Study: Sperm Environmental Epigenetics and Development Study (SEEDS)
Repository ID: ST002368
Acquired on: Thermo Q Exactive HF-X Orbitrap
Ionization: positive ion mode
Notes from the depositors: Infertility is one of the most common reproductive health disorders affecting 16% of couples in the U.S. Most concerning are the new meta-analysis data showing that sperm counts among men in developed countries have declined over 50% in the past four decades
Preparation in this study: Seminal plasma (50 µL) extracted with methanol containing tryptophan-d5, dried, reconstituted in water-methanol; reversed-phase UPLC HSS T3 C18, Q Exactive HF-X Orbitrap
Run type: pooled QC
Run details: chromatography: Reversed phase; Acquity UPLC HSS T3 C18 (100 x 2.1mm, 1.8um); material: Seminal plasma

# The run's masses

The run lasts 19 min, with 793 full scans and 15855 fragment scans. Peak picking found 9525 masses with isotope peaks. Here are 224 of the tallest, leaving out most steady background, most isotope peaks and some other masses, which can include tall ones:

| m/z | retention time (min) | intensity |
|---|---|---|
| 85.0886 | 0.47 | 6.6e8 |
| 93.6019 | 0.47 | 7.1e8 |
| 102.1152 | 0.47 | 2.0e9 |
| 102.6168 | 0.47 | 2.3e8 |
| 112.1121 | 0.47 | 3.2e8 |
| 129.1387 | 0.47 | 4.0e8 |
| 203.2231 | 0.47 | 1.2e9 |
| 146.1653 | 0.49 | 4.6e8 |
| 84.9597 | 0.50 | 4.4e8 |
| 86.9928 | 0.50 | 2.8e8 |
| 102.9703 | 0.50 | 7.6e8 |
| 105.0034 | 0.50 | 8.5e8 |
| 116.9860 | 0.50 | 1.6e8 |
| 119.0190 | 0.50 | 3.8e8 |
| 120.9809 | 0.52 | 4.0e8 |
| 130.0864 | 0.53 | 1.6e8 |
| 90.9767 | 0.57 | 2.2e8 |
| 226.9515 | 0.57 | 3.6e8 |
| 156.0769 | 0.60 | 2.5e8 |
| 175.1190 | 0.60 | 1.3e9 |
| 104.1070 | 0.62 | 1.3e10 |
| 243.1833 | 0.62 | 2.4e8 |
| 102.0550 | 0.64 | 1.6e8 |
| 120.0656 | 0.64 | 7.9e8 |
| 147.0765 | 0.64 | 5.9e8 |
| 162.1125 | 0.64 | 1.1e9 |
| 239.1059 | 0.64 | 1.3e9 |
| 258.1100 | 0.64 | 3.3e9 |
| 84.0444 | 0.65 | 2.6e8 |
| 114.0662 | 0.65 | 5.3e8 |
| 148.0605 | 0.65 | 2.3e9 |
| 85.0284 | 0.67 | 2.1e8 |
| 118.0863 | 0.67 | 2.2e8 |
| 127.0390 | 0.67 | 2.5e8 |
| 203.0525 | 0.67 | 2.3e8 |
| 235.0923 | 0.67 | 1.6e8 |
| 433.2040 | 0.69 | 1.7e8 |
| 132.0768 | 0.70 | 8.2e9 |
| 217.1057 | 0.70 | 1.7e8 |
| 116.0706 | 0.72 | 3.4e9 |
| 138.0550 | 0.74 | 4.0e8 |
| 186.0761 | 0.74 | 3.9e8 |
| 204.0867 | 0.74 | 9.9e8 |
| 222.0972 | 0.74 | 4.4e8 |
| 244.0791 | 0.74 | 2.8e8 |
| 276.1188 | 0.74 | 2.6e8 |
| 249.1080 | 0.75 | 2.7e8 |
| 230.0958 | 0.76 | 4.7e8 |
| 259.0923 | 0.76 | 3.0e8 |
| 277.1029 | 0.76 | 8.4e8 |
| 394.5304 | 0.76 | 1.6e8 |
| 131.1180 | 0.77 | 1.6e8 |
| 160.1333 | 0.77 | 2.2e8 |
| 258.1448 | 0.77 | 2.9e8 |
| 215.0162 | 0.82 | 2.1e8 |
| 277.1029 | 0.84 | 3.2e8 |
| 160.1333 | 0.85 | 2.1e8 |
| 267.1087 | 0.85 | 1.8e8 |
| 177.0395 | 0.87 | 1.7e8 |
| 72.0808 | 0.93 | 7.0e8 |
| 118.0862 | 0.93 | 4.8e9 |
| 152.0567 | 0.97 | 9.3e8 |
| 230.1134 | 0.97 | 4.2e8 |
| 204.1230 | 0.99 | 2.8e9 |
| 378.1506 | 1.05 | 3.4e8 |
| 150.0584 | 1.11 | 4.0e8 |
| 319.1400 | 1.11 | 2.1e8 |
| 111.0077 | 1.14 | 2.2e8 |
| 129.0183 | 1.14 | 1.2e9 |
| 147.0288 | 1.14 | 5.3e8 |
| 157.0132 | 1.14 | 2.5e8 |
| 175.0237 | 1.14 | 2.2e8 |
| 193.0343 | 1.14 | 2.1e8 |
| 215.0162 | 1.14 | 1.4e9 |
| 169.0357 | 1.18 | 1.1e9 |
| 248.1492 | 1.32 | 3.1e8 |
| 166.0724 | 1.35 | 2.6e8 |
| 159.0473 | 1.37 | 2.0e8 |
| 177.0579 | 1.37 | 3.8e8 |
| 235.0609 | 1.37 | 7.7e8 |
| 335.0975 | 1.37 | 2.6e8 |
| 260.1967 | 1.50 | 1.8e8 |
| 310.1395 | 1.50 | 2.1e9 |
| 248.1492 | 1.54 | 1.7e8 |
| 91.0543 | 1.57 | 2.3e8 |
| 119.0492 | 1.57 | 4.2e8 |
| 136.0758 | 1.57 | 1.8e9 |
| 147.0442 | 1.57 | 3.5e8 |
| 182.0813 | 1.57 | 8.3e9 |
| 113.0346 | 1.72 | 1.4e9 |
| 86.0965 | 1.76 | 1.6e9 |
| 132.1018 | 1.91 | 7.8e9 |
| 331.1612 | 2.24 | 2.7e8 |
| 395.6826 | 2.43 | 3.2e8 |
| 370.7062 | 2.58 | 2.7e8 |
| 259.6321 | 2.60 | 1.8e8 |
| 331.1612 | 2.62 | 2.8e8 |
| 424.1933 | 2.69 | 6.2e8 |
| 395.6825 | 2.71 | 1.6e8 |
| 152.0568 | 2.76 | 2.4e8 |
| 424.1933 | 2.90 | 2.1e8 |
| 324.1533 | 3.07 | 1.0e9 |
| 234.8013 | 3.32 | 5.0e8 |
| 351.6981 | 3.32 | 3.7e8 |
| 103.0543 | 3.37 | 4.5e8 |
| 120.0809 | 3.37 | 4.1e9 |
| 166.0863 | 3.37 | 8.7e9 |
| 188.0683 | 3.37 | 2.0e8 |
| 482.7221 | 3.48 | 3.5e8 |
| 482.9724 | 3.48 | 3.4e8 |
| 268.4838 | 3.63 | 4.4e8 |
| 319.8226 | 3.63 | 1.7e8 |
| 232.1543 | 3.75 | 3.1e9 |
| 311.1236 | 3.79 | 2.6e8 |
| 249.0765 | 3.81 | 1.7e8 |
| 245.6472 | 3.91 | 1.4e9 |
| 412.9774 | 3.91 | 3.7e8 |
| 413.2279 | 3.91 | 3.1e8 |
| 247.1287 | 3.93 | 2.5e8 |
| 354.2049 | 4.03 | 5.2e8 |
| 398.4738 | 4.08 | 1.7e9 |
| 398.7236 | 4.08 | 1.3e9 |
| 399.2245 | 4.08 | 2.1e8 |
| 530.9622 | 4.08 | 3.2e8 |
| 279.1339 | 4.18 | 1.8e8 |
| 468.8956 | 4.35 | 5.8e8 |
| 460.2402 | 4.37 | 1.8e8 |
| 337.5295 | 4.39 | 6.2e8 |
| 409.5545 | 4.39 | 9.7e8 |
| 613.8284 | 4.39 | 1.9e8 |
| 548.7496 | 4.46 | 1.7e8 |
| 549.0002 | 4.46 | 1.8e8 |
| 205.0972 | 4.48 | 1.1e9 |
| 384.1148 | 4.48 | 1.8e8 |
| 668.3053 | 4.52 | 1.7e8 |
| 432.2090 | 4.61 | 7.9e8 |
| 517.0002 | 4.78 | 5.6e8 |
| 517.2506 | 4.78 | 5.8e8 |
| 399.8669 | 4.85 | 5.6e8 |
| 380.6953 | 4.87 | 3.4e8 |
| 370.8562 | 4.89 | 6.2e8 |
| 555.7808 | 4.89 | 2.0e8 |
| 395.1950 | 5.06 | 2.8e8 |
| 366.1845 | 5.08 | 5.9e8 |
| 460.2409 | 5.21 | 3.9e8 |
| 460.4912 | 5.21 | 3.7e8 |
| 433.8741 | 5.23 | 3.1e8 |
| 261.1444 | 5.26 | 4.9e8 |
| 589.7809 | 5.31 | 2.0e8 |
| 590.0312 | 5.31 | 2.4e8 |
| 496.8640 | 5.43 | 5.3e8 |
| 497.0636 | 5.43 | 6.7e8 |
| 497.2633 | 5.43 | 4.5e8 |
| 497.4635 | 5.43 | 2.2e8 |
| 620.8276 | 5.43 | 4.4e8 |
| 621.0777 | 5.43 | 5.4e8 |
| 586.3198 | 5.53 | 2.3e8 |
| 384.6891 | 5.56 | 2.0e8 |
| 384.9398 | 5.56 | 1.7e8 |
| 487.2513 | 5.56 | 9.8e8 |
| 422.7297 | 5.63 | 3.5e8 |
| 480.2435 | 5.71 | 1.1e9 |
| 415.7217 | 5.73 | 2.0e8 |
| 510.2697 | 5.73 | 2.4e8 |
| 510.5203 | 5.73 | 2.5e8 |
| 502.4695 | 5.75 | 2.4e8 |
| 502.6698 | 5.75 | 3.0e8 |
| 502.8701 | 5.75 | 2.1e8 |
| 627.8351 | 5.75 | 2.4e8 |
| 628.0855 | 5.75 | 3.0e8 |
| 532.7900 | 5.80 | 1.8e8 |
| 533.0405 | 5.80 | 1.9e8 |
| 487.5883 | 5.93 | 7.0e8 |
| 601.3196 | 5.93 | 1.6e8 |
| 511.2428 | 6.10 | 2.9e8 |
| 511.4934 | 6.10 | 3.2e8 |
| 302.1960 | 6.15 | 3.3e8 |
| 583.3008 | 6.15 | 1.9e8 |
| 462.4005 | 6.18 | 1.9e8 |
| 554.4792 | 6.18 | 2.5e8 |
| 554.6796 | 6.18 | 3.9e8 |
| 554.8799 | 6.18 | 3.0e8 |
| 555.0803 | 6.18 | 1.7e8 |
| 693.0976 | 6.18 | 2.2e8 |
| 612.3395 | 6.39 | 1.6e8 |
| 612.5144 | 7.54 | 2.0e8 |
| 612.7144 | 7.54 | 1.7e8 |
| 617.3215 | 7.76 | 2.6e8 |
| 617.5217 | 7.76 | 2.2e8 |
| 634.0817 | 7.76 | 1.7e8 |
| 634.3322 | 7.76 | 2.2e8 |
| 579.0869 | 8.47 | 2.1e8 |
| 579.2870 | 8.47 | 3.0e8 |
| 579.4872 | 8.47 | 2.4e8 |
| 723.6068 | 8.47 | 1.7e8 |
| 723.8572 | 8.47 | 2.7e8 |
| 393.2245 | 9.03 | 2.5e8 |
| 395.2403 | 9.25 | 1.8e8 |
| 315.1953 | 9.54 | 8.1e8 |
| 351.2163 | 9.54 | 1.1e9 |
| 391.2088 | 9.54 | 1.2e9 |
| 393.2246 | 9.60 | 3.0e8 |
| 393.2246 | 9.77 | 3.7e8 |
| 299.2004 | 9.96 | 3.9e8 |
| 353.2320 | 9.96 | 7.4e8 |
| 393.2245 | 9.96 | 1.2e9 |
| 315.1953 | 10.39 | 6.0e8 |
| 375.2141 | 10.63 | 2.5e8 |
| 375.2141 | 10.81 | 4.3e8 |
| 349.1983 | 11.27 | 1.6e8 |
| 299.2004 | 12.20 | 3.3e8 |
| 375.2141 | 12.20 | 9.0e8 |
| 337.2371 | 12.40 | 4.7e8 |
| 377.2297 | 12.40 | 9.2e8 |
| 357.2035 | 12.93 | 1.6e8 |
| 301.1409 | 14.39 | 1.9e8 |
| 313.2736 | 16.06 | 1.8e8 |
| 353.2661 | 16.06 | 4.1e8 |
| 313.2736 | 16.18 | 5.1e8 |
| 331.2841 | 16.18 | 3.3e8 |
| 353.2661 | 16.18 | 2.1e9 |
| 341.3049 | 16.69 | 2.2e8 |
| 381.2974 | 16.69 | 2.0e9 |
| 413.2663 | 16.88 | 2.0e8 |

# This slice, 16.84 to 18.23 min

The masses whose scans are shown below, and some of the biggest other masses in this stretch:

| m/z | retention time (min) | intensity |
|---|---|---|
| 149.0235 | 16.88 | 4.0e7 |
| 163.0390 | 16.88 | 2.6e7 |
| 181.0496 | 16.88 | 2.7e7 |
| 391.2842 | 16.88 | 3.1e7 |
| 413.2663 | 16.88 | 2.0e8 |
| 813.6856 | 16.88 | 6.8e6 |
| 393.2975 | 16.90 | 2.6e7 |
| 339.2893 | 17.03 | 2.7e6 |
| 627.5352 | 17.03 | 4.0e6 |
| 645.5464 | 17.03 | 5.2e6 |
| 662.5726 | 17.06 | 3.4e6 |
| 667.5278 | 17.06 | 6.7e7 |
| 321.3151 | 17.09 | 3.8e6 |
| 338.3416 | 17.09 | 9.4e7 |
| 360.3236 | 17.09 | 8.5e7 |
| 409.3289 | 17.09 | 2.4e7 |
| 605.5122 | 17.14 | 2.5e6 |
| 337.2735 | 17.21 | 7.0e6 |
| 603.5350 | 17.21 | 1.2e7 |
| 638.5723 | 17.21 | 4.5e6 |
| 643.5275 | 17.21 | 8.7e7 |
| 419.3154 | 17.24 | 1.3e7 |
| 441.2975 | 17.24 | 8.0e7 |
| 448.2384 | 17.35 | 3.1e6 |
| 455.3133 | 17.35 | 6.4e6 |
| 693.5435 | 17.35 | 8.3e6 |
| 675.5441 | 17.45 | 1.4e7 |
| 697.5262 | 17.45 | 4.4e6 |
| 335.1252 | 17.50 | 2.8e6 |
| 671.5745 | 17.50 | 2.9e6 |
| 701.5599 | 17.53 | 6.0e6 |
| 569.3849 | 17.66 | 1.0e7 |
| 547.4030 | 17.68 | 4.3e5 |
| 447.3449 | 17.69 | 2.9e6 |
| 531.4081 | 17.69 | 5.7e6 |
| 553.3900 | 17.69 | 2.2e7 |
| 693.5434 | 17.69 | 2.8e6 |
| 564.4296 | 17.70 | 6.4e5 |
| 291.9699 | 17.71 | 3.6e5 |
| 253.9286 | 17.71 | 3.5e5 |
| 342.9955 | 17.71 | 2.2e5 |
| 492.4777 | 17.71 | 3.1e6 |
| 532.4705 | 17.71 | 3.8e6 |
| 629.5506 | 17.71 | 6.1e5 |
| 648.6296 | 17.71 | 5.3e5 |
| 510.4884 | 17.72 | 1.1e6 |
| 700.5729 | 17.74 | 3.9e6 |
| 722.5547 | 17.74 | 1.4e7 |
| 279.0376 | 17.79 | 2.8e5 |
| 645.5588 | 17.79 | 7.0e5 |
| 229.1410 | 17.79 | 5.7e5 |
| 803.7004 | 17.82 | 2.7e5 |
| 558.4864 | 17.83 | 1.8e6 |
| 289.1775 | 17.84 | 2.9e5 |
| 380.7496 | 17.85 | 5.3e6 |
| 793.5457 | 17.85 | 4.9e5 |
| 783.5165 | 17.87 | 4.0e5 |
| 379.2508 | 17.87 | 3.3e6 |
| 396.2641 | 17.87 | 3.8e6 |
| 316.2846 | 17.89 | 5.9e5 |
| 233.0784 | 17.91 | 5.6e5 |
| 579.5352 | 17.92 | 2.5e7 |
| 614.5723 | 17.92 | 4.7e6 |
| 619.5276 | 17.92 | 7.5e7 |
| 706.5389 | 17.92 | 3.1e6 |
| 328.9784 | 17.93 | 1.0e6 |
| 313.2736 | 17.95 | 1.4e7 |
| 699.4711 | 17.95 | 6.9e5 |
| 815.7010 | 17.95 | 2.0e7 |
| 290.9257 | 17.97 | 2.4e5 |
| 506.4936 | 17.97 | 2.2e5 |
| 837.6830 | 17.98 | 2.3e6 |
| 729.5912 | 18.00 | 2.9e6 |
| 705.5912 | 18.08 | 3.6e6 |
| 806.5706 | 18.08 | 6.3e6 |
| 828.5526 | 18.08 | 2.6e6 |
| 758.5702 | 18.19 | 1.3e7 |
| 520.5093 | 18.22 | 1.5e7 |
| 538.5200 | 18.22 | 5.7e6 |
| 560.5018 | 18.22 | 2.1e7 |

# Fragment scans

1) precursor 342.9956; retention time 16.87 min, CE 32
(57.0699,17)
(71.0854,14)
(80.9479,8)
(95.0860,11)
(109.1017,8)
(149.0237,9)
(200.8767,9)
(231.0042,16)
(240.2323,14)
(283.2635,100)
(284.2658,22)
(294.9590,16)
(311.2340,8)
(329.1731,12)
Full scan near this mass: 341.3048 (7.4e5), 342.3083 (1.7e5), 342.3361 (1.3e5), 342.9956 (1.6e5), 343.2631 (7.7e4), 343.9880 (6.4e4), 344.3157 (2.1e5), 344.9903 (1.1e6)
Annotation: Small ions: 109.1017 C8H13+, 95.0860 C7H11+, 71.0854 C5H11+, 57.0699 C4H9+. No formula scored well. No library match. The spectrum may be mixed.

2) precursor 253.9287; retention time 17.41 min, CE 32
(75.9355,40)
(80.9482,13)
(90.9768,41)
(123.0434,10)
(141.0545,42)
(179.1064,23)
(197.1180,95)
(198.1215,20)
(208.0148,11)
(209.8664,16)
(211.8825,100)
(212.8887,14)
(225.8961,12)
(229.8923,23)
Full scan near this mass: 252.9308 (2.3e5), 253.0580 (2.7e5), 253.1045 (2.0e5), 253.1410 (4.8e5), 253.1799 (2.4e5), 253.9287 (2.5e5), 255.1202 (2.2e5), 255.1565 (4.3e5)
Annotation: Mass differences fit C3H6 to 211.8825. No formula scored well. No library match. The spectrum may be mixed.

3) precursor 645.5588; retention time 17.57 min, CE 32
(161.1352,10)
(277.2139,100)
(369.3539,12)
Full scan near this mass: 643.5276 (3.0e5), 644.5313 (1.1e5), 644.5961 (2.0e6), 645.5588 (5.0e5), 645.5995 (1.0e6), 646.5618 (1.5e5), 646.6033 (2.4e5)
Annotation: Tentatively the lipid CE 16:1 (C43H74O2, [M+Na]+). This scan alone may not settle the call. The spectrum may be mixed.
Assigned peaks:
- 277.2139 C16H30NaO2+

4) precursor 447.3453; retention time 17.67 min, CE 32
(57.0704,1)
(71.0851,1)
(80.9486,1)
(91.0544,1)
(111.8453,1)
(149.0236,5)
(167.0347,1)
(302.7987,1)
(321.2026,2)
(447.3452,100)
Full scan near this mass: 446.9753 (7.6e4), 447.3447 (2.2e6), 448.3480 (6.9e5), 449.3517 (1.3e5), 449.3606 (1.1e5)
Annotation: Composition C26H48NaO4+; not identified further.

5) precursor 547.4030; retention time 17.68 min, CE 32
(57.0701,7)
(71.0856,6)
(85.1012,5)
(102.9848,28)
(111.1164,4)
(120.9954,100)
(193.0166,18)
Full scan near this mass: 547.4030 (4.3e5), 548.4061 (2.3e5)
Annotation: C30H59O6S+; most likely C30H58O6S as [M+H]+. No structure assigned.
Chance of each structure for C30H58O6S [M+H]+:
- 0.40 Propanoic acid, 3,3'-sulfonylbis-, didodecyl ester, CCCCCCCCCCCCOC(=O)CCS(=O)(=O)CCC(=O)OCCCCCCCCCCCC
- 0.60 not listed
Assigned peaks:
- 57.0701 C4H9+
- 71.0856 C5H11+
- 85.1012 C6H13+
- 102.9848 C3H3O2S+
- 120.9954 C3H5O3S+
- 193.0166 C6H9O5S+

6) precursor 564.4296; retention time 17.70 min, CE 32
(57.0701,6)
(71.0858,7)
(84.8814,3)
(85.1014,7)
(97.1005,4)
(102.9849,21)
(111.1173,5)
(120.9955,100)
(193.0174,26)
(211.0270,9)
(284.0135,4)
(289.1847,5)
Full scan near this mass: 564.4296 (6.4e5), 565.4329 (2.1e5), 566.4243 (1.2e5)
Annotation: C30H62NO6S+; most likely C30H58O6S as [M+NH4]+. No structure assigned.
Chance of each structure for C30H58O6S [M+NH4]+:
- 0.46 Propanoic acid, 3,3'-sulfonylbis-, didodecyl ester, CCCCCCCCCCCCOC(=O)CCS(=O)(=O)CCC(=O)OCCCCCCCCCCCC
- 0.54 not listed
Assigned peaks:
- 57.0701 C4H9+
- 71.0858 C5H11+
- 85.1014 C6H13+
- 102.9849 C3H3O2S+
- 111.1173 C8H15+
- 120.9955 C3H5O3S+
- 193.0174 C6H9O5S+
- 211.0270 C6H11O6S+

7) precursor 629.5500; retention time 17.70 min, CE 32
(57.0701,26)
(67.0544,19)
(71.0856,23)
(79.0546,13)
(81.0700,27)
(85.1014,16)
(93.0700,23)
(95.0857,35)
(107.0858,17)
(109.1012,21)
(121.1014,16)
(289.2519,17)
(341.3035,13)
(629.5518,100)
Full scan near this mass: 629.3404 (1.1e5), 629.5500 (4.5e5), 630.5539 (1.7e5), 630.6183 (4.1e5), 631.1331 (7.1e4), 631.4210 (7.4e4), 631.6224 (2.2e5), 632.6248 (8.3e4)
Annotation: Ion formula probably C41H73O4+.
Assigned peaks:
- 57.0701 C4H9+
- 67.0544 C5H7+
- 71.0856 C5H11+
- 79.0546 C6H7+
- 81.0700 C6H9+
- 85.1014 C6H13+
- 93.0700 C7H9+
- 95.0857 C7H11+
- 107.0858 C8H11+
- 109.1012 C8H13+
- 121.1014 C9H13+
- 289.2519 C20H33O+
- 629.5518 precursor

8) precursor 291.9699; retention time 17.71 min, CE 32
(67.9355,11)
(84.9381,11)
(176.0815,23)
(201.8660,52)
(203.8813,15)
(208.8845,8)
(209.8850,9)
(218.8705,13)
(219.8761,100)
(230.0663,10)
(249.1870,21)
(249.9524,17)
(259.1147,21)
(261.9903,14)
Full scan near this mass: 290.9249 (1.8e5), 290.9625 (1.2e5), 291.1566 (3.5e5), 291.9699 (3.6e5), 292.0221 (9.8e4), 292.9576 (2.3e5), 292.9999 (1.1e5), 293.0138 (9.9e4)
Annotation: Reads as inorganic or metal-containing ion.

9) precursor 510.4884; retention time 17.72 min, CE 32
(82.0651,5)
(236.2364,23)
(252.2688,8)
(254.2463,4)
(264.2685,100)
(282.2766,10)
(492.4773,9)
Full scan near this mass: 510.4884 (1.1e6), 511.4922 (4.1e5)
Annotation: Tentatively the lipid Cer 32:1;O2 (C32H63NO3, [M+H]+).
Assigned peaks:
- 82.0651 C5H8N+
- 252.2688 C17H34N+
- 264.2685 C18H34N+
- 492.4773 C32H62NO2+ (H2O lost)

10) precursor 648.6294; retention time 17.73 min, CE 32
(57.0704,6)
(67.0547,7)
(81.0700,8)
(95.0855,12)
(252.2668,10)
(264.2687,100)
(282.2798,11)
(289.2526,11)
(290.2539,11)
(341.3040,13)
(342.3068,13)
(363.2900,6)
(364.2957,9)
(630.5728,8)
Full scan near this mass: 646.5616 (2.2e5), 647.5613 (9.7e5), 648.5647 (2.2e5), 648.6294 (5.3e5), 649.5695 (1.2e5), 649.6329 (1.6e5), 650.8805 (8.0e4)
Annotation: Fragments are those of a ceramide. Mass fits Cer 18:1;O2/24:1, C42H81NO3, as [M+H]+.
Assigned peaks:
- 57.0704 C4H9+
- 67.0547 C5H7+
- 81.0700 C6H9+
- 95.0855 C7H11+
- 264.2687 C18H34N+
- 282.2798 C18H36NO+
- 289.2526 C20H33O+

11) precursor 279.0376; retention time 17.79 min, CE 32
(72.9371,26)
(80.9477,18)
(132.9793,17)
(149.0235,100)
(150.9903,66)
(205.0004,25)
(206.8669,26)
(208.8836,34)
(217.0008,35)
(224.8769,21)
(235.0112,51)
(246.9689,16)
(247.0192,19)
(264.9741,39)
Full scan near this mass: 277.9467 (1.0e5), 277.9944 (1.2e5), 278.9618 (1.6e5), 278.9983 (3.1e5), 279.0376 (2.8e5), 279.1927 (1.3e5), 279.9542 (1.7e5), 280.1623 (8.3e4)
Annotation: Candidate ion formulas, none certain: C8H12N2O7P+, score 0.23. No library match. The spectrum may be mixed.

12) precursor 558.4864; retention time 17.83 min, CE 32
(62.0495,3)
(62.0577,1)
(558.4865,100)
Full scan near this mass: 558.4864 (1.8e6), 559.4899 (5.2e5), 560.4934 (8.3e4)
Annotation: Composition C34H65NNaO3+; not identified further. This ion alone may not settle the call.

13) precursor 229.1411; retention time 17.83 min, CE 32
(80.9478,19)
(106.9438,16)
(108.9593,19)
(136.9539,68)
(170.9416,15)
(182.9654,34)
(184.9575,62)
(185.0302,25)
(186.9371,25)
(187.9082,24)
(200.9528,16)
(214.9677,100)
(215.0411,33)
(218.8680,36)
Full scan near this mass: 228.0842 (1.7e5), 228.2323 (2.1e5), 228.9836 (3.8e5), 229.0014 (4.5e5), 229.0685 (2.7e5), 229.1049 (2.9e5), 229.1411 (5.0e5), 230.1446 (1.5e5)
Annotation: Reads as inorganic or metal-containing ion. The spectrum may be mixed.

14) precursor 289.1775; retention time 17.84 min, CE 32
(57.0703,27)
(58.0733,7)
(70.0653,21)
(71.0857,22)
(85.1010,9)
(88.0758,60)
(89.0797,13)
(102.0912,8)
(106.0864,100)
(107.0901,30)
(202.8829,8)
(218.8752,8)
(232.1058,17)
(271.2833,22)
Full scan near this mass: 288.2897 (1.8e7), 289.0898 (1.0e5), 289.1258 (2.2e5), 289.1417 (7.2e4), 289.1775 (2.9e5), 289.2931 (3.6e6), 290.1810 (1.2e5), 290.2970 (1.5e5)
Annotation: Small ions: 106.0864 C4H12NO2+, 102.0912 C5H12NO+, 88.0758 C4H10NO+, 85.1010 C6H13+, 71.0857 C5H11+, 70.0653 C4H8N+, 57.0703 C4H9+. Often a marker: 70.0653 (proline immonium); isomers are possible. No formula scored well. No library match. The spectrum may be mixed.

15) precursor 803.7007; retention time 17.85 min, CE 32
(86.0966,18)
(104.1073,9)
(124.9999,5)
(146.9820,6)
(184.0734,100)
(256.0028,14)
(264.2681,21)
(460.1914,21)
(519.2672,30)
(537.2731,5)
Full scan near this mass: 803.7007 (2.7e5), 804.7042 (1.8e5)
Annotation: C46H96N2O6P+; most likely C46H95N2O6P as [M+H]+. No structure assigned.
Assigned peaks:
- 86.0966 C5H12N+
- 104.1073 C5H14NO+
- 124.9999 C2H6O4P+
- 184.0734 C5H15NO4P+
- 264.2681 C18H34N+

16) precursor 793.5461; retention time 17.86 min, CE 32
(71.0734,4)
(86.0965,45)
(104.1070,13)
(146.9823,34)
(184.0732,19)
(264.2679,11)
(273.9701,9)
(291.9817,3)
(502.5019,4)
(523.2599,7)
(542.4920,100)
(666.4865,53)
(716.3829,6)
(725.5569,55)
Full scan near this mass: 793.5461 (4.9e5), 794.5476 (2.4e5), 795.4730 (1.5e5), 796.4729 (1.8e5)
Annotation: Small ions: 104.1070 C5H14NO+, 86.0965 C5H12N+. No formula scored well. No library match.

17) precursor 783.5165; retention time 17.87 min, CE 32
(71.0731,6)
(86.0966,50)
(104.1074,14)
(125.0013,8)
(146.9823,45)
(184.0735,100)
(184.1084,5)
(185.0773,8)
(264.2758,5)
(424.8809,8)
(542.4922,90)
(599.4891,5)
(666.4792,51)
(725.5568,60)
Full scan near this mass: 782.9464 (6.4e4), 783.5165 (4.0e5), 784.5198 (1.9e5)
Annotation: Small ions: 104.1074 C5H14NO+, 86.0966 C5H12N+. No formula scored well. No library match.

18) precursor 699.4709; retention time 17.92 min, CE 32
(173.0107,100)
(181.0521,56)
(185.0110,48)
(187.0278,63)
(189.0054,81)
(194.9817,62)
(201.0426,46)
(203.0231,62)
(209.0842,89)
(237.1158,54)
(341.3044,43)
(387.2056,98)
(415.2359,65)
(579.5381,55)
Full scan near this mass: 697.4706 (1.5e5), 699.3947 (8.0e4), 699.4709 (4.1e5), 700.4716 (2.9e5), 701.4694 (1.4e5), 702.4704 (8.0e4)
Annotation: No formula scored well. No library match.

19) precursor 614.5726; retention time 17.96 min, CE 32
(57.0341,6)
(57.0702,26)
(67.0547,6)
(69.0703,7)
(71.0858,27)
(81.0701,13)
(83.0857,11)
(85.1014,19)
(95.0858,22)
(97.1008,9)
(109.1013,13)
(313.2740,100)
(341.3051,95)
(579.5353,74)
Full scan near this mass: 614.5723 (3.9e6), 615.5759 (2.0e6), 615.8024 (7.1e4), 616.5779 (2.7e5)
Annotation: Level 3: DG 16:0_18:0 | C37H72O5 | [M+NH4]+.
Assigned peaks:
- 57.0341 C3H5O+
- 57.0702 C4H9+
- 67.0547 C5H7+
- 69.0703 C5H9+
- 71.0858 C5H11+
- 81.0701 C6H9+
- 83.0857 C6H11+
- 85.1014 C6H13+
- 95.0858 C7H11+
- 97.1008 C7H13+
- 109.1013 C8H13+
- 313.2740 C19H37O3+
- 341.3051 C21H41O3+
- 579.5353 C37H71O4+ (H2O + NH3 lost)

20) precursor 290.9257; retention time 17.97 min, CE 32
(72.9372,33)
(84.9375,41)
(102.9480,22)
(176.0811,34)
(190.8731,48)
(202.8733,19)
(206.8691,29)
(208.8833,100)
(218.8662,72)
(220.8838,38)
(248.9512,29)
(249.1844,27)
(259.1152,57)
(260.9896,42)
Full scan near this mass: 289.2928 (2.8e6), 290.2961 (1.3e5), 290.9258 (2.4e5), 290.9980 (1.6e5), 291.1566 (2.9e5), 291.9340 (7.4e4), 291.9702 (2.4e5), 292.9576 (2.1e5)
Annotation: Reads as inorganic or metal-containing ion. The spectrum may be mixed.

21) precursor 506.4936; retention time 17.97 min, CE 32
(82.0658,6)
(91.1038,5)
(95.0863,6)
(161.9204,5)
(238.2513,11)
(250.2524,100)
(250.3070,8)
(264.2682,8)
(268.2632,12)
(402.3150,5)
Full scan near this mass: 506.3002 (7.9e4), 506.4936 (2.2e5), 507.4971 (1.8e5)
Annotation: No formula scored well. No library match.

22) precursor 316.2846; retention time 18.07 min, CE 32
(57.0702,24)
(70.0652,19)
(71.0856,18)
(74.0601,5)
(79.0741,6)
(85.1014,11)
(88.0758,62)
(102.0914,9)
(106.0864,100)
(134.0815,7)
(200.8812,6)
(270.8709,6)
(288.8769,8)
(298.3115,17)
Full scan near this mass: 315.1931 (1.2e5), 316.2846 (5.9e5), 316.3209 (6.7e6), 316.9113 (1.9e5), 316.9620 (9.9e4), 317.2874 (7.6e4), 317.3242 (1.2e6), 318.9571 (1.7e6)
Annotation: Composition C18H38NO3+; not identified further.
Chance of each structure for C18H37NO3 [M+H]+:
- 0.25 N,N-bis(2-hydroxyethyl)tetradecanamide, CCCCCCCCCCCCCC(=O)N(CCO)CCO
- 0.75 not listed
Assigned peaks:
- 57.0702 C4H9+
- 70.0652 C4H8N+
- 71.0856 C5H11+
- 74.0601 C3H8NO+
- 85.1014 C6H13+
- 88.0758 C4H10NO+
- 102.0914 C5H12NO+
- 106.0864 C4H12NO2+
- 134.0815 C5H12NO3+ (C13H26 lost)

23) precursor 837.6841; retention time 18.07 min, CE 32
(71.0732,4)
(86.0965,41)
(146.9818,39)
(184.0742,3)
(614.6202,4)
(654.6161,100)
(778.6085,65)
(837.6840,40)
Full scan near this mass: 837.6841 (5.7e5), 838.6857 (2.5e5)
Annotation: Probably SM 42:1;O2, C47H95N2O6P, as [M+Na]+.
Assigned peaks:
- 86.0965 C5H12N+
- 146.9818 C2H5NaO4P+
- 614.6202 C40H81NNaO+
- 654.6161 C42H81NNaO2+ (C5H14NO4P lost)
- 778.6085 C44H86NNaO6P+ (C3H9N lost)
- 837.6840 precursor

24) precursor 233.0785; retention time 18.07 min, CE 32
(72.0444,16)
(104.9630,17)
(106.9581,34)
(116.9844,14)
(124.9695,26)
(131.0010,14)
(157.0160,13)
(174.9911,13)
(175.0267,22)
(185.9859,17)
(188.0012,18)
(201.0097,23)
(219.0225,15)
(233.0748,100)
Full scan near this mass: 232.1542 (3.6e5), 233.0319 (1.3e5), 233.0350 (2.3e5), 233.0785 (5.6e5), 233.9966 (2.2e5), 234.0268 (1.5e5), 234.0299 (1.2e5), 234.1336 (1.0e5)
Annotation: Small ions: 72.0444 C3H6NO+. No formula scored well. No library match. The spectrum may be mixed.

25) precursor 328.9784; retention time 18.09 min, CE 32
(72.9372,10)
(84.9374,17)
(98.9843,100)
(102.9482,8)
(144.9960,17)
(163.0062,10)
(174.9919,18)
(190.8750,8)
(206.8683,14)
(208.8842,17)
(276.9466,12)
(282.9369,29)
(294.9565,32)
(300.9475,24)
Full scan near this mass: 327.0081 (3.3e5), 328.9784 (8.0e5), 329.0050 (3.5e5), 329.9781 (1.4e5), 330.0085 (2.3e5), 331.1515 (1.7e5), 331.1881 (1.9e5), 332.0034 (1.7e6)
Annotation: Reads as inorganic or metal-containing ion.

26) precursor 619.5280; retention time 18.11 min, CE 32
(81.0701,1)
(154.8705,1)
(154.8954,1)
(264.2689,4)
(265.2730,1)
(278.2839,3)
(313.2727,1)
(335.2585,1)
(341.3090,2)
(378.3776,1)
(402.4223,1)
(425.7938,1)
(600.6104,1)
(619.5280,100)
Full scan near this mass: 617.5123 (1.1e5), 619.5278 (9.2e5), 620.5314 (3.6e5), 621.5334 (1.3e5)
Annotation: Elutes with scan 19, and the two masses fit one molecule, C37H72O5, as [M+NH4]+ there and [M+Na]+ here. The ion is then C37H72NaO5+.

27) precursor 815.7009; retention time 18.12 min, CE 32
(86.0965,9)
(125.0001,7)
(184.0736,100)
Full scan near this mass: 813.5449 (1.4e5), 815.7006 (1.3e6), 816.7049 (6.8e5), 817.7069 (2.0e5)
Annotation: Appears at about the same time as scan 23, and the two masses fit one molecule, C47H95N2O6P, as [M+Na]+ there and [M+H]+ here. sphingomyelin; SM 42:1;O2; C47H95N2O6P; [M+H]+.
Assigned peaks:
- 86.0965 C5H12N+
- 125.0001 C2H6O4P+
- 184.0736 C5H15NO4P+

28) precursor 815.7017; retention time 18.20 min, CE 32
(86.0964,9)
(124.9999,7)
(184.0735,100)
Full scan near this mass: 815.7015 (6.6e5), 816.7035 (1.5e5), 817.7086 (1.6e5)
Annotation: Appears at about the same time as scan 23, and the two masses fit one molecule, C47H95N2O6P, as [M+Na]+ there and [M+H]+ here. SM 42:1;O2, C47H95N2O6P, [M+H]+; sphingomyelin by its class-specific fragments.
Assigned peaks:
- 86.0964 C5H12N+
- 124.9999 C2H6O4P+
- 184.0735 C5H15NO4P+

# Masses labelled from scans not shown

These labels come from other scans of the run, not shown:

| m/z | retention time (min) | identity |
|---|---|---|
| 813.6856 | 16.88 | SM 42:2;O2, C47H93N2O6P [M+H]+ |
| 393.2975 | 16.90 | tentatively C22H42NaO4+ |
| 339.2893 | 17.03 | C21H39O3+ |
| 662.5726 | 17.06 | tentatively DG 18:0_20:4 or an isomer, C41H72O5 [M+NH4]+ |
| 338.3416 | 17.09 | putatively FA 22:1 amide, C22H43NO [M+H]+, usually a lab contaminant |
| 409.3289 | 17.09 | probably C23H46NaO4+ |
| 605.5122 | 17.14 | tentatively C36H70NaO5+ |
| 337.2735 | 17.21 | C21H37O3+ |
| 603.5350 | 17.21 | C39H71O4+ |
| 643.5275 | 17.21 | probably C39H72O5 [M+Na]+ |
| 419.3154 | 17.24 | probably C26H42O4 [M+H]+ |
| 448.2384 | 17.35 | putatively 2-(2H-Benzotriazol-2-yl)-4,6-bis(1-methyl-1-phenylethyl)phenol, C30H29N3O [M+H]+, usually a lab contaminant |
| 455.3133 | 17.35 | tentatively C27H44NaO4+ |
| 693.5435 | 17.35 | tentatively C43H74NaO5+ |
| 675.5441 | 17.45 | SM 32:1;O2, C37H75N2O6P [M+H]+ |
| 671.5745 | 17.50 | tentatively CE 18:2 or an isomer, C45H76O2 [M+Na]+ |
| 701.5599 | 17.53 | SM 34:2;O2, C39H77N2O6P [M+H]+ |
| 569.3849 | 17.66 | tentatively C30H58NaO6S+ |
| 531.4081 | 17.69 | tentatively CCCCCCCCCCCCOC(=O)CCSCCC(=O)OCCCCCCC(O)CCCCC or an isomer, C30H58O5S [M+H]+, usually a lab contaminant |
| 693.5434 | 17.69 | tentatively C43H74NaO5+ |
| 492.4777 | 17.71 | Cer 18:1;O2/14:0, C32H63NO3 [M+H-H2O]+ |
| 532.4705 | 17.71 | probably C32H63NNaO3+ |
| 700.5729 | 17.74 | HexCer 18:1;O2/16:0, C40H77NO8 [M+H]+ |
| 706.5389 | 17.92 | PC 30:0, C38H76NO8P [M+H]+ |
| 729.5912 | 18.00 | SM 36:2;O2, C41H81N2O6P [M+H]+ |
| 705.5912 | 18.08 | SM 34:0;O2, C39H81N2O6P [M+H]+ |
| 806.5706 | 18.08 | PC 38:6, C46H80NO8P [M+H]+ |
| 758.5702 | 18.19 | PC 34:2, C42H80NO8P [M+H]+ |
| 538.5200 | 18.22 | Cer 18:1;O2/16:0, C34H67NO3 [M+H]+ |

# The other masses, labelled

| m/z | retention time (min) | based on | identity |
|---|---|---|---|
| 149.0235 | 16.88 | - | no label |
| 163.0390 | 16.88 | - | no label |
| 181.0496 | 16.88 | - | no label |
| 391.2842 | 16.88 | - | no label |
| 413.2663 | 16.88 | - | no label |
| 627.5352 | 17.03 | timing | probably [M+H-H2O]+ of the molecule that gives 662.5726 (tentatively DG 18:0_20:4 or an isomer) |
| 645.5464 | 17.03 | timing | probably [M+H]+ of the molecule that gives 662.5726 (tentatively DG 18:0_20:4 or an isomer) |
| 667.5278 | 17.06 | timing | probably [M+Na]+ of the molecule that gives 662.5726 (tentatively DG 18:0_20:4 or an isomer) |
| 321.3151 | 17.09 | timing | probably [M+H-NH3]+ of the molecule that gives 338.3416 (putatively FA 22:1 amide), usually a lab contaminant |
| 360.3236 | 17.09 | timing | probably [M+Na]+ of the molecule that gives 338.3416 (putatively FA 22:1 amide), usually a lab contaminant |
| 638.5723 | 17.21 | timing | probably [M+NH4]+ of the molecule that gives 643.5275 (C39H72O5) |
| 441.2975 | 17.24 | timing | probably [M+Na]+ of the molecule that gives 419.3154 (C26H42O4) |
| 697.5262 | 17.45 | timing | probably [M+Na]+ of the molecule that gives 675.5441 (SM 32:1;O2) |
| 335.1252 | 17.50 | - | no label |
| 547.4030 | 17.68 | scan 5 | probably C30H58O6S [M+H]+ |
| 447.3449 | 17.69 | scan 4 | probably C26H48NaO4+ |
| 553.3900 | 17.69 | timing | probably [M+Na]+ of the molecule that gives 531.4081 (tentatively CCCCCCCCCCCCOC(=O)CCSCCC(=O)OCCCCCCC(O)CCCCC or an isomer), usually a lab contaminant |
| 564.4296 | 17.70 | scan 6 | probably C30H58O6S [M+NH4]+ |
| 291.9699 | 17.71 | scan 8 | probably an inorganic or metal-containing ion |
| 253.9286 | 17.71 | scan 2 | no label |
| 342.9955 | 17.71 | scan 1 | no label |
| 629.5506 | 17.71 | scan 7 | tentatively C41H73O4+ |
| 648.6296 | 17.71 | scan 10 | Cer 18:1;O2/24:1, C42H81NO3 [M+H]+ |
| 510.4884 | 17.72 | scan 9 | tentatively Cer 32:1;O2, C32H63NO3 [M+H]+ |
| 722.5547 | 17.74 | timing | probably [M+Na]+ of the molecule that gives 700.5729 (HexCer 18:1;O2/16:0) |
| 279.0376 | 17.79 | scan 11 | no label |
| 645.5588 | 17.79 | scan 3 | tentatively CE 16:1, C43H74O2 [M+Na]+ (the spectrum may be mixed) |
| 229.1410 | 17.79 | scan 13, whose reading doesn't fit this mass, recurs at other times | no label (perhaps background, or a peak's tail) |
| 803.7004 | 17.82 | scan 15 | probably C46H95N2O6P [M+H]+ |
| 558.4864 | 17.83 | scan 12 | probably C34H65NNaO3+ |
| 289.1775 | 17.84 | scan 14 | no label |
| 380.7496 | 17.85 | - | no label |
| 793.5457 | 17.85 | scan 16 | no label |
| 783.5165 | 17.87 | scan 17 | no label |
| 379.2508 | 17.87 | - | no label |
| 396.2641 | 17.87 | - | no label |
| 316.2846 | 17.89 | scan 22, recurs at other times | C18H38NO3+ (perhaps background, or a peak's tail) |
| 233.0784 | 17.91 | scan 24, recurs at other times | no label (perhaps background, or a peak's tail) |
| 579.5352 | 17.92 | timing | probably [M+H-H2O]+ of the molecule that gives 614.5723 (DG 16:0_18:0) |
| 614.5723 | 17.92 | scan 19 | DG 16:0_18:0, C37H72O5 [M+NH4]+ |
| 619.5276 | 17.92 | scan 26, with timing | probably [M+Na]+ of the molecule that gives 614.5723 (DG 16:0_18:0) |
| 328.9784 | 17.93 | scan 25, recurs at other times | probably an inorganic or metal-containing ion (perhaps background, or a peak's tail) |
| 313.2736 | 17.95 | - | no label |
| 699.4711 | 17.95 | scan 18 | no label |
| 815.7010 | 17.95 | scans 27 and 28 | SM 42:1;O2, C47H95N2O6P [M+H]+ |
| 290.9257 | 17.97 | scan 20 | probably an inorganic or metal-containing ion |
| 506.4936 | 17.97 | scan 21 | no label |
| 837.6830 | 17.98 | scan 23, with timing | probably [M+Na]+ of the molecule that gives 815.7010 (SM 42:1;O2) |
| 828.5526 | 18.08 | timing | probably [M+Na]+ of the molecule that gives 806.5706 (PC 38:6) |
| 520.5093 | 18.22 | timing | probably [M+H-H2O]+ of the molecule that gives 538.5200 (Cer 18:1;O2/16:0) |
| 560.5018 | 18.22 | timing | probably [M+Na]+ of the molecule that gives 538.5200 (Cer 18:1;O2/16:0) |

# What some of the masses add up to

- At 17.06 min, 4 masses probably come from one molecule, tentatively DG 18:0_20:4 or an isomer (C41H72O5): 662.5726 [M+NH4]+, 645.5464 [M+H]+, 667.5278 [M+Na]+ and 627.5352 [M+H-H2O]+.
- At 17.09 min, 3 masses probably come from one molecule, putatively FA 22:1 amide (C22H43NO), usually a lab contaminant: 338.3416 [M+H]+, 360.3236 [M+Na]+ and 321.3151 [M+H-NH3]+.
- At 17.21 min, 2 masses probably come from one molecule, C39H72O5: 643.5275 [M+Na]+ and 638.5723 [M+NH4]+.
- At 17.24 min, 2 masses probably come from one molecule, C26H42O4: 419.3154 [M+H]+ and 441.2975 [M+Na]+.
- At 17.45 min, 2 masses probably come from one molecule, SM 32:1;O2 (C37H75N2O6P): 675.5441 [M+H]+ and 697.5262 [M+Na]+.
- At 17.69 min, 2 masses probably come from one molecule, tentatively CCCCCCCCCCCCOC(=O)CCSCCC(=O)OCCCCCCC(O)CCCCC or an isomer (C30H58O5S), usually a lab contaminant: 531.4081 [M+H]+ and 553.3900 [M+Na]+.
- At 17.74 min, 2 masses probably come from one molecule, HexCer 18:1;O2/16:0 (C40H77NO8): 700.5729 [M+H]+ and 722.5547 [M+Na]+.
- At 17.92 min, 3 masses probably come from one molecule, DG 16:0_18:0 (C37H72O5): 614.5723 [M+NH4]+, 619.5276 [M+Na]+ and 579.5352 [M+H-H2O]+.
- At 17.95 min, 2 masses probably come from one molecule, SM 42:1;O2 (C47H95N2O6P): 815.7010 [M+H]+ and 837.6830 [M+Na]+.
- At 18.08 min, 2 masses probably come from one molecule, PC 38:6 (C46H80NO8P): 806.5706 [M+H]+ and 828.5526 [M+Na]+.
- At 18.22 min, 3 masses probably come from one molecule, Cer 18:1;O2/16:0 (C34H67NO3): 538.5200 [M+H]+, 560.5018 [M+Na]+ and 520.5093 [M+H-H2O]+.